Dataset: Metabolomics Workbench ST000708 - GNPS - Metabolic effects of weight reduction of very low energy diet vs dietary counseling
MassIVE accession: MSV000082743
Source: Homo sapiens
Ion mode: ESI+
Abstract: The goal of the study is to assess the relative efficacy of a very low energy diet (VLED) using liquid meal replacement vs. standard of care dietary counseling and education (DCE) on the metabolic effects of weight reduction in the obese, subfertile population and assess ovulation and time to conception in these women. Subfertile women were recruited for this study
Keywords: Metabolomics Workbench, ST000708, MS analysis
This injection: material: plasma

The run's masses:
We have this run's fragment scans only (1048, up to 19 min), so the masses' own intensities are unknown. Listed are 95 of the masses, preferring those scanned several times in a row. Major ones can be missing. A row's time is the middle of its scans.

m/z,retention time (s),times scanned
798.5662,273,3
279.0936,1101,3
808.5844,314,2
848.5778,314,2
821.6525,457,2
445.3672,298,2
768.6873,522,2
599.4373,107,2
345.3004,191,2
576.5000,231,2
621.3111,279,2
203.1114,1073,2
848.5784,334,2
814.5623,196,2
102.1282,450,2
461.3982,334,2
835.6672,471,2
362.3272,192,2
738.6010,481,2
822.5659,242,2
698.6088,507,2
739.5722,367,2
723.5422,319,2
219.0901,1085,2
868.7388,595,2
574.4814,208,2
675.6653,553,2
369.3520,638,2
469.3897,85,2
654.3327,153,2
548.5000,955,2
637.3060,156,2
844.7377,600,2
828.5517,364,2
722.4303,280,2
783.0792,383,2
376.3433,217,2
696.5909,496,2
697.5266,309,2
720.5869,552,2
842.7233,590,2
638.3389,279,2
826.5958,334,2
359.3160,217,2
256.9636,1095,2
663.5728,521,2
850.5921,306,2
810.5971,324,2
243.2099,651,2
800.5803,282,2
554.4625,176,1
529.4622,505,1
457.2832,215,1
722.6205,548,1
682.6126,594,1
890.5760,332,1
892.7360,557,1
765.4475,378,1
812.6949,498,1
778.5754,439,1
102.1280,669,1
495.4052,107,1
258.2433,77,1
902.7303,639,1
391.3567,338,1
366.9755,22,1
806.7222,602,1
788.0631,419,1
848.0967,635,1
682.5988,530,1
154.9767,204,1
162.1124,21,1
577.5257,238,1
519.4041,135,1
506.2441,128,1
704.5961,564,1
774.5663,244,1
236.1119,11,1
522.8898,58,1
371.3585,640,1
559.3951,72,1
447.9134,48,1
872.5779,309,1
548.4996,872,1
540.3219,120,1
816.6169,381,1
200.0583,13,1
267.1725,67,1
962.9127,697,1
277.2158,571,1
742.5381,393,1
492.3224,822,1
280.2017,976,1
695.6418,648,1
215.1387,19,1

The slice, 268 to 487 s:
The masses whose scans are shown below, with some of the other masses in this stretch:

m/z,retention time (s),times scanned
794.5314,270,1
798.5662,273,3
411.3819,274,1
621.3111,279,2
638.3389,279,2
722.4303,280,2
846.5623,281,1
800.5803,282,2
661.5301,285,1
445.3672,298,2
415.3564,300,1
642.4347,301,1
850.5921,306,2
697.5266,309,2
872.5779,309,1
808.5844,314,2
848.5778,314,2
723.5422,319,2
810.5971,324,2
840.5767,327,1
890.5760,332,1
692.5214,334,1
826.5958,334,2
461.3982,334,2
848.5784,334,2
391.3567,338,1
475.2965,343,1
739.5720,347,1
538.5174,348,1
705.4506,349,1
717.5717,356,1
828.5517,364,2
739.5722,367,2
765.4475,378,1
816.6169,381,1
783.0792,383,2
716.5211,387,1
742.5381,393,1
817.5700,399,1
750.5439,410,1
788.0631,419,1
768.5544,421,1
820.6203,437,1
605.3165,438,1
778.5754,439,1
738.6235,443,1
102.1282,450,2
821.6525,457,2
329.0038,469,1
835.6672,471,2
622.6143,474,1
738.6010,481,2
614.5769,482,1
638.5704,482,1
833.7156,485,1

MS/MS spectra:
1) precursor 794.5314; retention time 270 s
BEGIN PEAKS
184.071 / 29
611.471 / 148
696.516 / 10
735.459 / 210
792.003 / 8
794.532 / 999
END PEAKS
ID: Likely the lipid PC 34:3;O (C42H78NO9P, [M+Na]+). (p = 0.81).
Fragment ions: 794.532 precursor; 735.459 C39H69NaO9P+ (C3H9N lost)

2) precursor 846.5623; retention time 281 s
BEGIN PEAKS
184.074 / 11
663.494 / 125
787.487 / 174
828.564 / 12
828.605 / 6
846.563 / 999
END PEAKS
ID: Lipid PC 38:5;O (C46H82NO9P, [M+Na]+); chains and positions are not fixed. (p = 0.93).
Fragment ions: 846.563 precursor; 787.487 C43H73NaO9P+ (C3H9N lost)

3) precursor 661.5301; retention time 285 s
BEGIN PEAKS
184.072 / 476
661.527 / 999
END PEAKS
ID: Fragments are those of a sphingomyelin. Mass fits SM 31:1;O2, C36H73N2O6P, as [M+H]+. Sum composition; the individual chains are not resolved.
Fragment ions: 661.527 precursor; 184.072 C5H15NO4P+

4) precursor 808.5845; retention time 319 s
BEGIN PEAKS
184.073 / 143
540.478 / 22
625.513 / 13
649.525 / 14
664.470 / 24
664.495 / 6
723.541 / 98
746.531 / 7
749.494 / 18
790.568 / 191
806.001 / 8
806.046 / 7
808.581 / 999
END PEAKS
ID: phosphatidylcholine; PC 38:5; C46H82NO8P; [M+H]+.
Fragment ions: 808.581 precursor; 664.470 C38H67NO6P+ (C8H16O2 lost); 540.478 C36H62NO2+; 184.073 C5H15NO4P+

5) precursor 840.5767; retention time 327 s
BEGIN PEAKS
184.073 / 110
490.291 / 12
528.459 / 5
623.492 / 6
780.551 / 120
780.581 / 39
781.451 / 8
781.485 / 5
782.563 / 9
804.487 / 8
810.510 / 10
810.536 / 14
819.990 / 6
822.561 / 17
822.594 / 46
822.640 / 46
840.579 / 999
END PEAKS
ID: Likely the lipid PC 38:5;O2 (C46H82NO10P, [M+H]+). (p = 0.73).
Fragment ions: 840.579 precursor; 822.561 C46H81NO9P+ (H2O lost); 810.536 C45H79O10P+•; 780.551 C44H79NO8P+ (C2H4O2 lost); 528.459 C31H62NO5+; 490.291 C24H45NO7P+; 184.073 C5H15NO4P+

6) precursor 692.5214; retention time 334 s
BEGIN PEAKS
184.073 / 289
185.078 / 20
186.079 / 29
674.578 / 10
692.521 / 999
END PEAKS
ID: Lipid: PC 29:0 (C37H74NO8P, [M+H]+).
Fragment ions: 692.521 precursor; 184.073 C5H15NO4P+

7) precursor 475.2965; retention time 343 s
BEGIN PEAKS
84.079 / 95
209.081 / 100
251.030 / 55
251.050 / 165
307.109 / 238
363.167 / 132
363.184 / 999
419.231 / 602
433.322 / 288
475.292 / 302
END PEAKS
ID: Ion formula probably C28H44O4P+. This spectrum alone may not be enough to confirm it.

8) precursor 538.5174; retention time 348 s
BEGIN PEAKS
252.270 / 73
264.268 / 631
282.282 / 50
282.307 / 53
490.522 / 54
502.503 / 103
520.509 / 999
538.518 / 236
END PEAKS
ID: Ion C34H68NO3+, likely [M+H]+ of C34H67NO3; structure open. (p = 0.99). Likely class: Sphingolipids.
Fragment ions: 538.518 precursor; 520.509 C34H66NO2+ (H2O lost); 264.268 C18H34N+

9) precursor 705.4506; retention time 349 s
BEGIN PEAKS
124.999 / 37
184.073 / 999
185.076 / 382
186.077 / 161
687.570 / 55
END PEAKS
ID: A weak lead: PS 30:2, C36H66NO10P, [M+H]+. The selected precursor is its M+1 isotope peak. (p = 0.66)

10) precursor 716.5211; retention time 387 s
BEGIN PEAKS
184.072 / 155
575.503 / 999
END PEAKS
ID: The ion is C39H75NO8P+. (p = 0.99). Likely class: Glycerophospholipids.
Fragment ions: 575.503 C37H67O4+ (C2H8NO4P lost); 184.072 C5H15NO4P+

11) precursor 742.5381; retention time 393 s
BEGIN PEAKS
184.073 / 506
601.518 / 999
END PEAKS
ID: The ion is C41H77NO8P+. (p = 0.98). Likely class: Glycerophospholipids.
Fragment ions: 601.518 C39H69O4+ (C2H8NO4P lost); 184.073 C5H15NO4P+

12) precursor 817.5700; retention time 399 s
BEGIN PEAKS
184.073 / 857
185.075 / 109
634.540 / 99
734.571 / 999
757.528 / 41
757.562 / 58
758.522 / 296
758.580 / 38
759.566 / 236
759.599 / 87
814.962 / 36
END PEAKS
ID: Ion formula probably C43H82N2O10P+.
Fragment ions: 759.566 C41H80N2O8P+ (C2H2O2 lost); 758.522 C40H75N2O9P+•; 734.571 C40H81NO8P+ (C3HNO2 lost); 634.540 C39H72NO5+ (C4H10NO5P lost); 184.073 C5H15NO4P+

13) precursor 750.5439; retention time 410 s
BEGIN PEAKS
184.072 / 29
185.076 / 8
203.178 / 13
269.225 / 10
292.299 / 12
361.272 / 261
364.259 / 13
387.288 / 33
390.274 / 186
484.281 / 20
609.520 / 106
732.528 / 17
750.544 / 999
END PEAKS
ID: The ion is C43H77NO7P+. (p = 0.99). Likely class: Glycerophospholipids.
Fragment ions: 750.544 precursor; 732.528 C43H75NO6P+ (H2O lost); 484.281 C25H43NO6P+; 390.274 C20H41NO4P+; 387.288 C25H39O3+; 364.259 C18H39NO4P+; 361.272 C23H37O3+; 292.299 C20H38N+

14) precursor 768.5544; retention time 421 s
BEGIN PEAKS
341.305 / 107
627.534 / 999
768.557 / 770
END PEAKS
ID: The ion is C43H79NO8P+. (p = 0.99).
Fragment ions: 768.557 precursor; 627.534 C41H71O4+ (C2H8NO4P lost); 341.305 C21H41O3+

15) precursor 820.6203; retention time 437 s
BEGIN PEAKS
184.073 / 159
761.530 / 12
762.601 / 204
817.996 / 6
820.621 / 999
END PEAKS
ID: Lipid: PC O-40:6 (C48H86NO7P, [M+H]+).
Fragment ions: 820.621 precursor; 184.073 C5H15NO4P+

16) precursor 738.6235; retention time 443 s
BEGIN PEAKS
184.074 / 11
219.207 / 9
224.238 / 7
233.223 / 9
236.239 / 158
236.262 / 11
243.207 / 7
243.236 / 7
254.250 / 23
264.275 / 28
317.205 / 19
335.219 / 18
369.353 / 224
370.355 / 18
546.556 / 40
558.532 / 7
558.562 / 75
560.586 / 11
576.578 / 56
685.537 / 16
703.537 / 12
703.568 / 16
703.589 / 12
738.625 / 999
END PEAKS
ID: Likely the lipid HexCer 38:1;O2 (C44H85NO8, [M+H-H2O]+). (p = 0.80).
Fragment ions: 738.625 precursor; 703.589 C44H79O6+ (H2O + NH3 lost); 558.562 C38H72NO+ (C6H12O6 lost); 369.353 C27H45+; 236.239 C16H30N+

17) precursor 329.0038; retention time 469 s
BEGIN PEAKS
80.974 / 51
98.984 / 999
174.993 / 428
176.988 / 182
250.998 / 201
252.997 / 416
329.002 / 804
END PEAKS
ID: Ion formula probably C9H19Cl3O4P+. The selected precursor is its M+2 isotope peak.

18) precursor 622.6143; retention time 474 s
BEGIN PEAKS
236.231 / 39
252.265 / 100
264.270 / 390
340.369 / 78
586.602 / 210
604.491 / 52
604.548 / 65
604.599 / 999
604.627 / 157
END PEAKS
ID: Candidate ion formulas, none certain: C40H80NO3+, score 0.61. If right, neutral C40H79NO3, [M+H]+. Under C40H80NO3+: assigned product ions: 604.599 C40H78NO2+, 264.270 C18H34N+. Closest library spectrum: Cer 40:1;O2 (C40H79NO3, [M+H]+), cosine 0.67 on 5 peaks; too weak to name it.

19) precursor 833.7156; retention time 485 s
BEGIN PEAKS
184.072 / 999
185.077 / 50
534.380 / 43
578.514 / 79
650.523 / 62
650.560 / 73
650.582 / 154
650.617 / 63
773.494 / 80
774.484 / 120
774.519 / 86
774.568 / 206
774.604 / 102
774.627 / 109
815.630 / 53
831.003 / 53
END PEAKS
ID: Ion C47H98N2O7P+, likely [M+H]+ of C47H97N2O7P; structure open. A better scan would help confirm this. (p = 0.75).
Fragment ions: 650.582 C37H81NO5P+ (C10H17NO2 lost); 184.072 C5H15NO4P+

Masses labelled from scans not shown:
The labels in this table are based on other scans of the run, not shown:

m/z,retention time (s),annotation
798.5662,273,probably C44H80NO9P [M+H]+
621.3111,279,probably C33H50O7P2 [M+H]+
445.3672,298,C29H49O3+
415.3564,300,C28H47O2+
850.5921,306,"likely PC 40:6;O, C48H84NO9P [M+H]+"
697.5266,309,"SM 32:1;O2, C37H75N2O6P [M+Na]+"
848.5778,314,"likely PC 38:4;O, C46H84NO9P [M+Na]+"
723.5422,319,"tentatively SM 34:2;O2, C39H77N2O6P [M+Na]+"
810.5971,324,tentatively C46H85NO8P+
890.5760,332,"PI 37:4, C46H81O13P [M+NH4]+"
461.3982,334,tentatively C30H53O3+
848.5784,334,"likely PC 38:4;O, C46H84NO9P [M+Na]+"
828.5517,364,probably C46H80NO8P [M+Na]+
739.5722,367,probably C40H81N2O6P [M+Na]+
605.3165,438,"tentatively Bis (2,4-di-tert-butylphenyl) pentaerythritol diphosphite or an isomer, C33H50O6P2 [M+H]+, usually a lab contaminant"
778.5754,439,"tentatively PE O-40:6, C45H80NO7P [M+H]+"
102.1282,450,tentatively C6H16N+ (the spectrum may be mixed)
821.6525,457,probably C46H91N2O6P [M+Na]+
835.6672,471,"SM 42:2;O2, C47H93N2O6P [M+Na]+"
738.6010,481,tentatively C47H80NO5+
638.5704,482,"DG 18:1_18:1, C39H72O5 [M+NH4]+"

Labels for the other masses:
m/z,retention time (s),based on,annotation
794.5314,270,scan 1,"likely PC 34:3;O, C42H78NO9P [M+Na]+"
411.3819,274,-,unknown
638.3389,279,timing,probably [M+NH4]+ of the molecule that gives 621.3111 (C33H50O7P2)
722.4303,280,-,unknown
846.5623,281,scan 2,"PC 38:5;O, C46H82NO9P [M+Na]+"
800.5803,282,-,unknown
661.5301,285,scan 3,"SM 31:1;O2, C36H73N2O6P [M+H]+"
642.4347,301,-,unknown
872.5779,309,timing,probably [M+Na]+ of the molecule that gives 850.5921 (likely PC 40:6;O)
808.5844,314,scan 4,"PC 38:5, C46H82NO8P [M+H]+"
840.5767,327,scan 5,"likely PC 38:5;O2, C46H82NO10P [M+H]+"
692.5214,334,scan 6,"PC 29:0, C37H74NO8P [M+H]+"
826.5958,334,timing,probably [M+H]+ of the molecule that gives 848.5784 (likely PC 38:4;O)
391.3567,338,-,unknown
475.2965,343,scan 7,tentatively C28H44O4P+
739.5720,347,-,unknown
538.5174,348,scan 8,probably C34H67NO3 [M+H]+
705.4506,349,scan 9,perhaps an isotope peak of C36H67NO10P+
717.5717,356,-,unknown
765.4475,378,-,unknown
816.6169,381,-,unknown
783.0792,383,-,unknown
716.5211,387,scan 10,C39H75NO8P+
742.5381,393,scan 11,C41H77NO8P+
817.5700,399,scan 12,tentatively C43H82N2O10P+
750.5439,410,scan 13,C43H77NO7P+
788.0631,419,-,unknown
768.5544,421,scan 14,C43H79NO8P+
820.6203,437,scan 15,"PC O-40:6, C48H86NO7P [M+H]+"
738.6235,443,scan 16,"likely HexCer 38:1;O2, C44H85NO8 [M+H-H2O]+"
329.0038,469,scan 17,perhaps an isotope peak of C9H19Cl3O4P+
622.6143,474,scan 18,unknown
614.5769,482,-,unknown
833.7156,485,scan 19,probably C47H97N2O7P [M+H]+

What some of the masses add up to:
- At 279 s, 2 masses probably come from one molecule, C33H50O7P2: 621.3111 [M+H]+ and 638.3389 [M+NH4]+.
- At 306 s, 2 masses probably come from one molecule, likely PC 40:6;O (C48H84NO9P): 850.5921 [M+H]+ and 872.5779 [M+Na]+.
- At 334 s, 2 masses probably come from one molecule, likely PC 38:4;O (C46H84NO9P): 848.5784 [M+Na]+ and 826.5958 [M+H]+.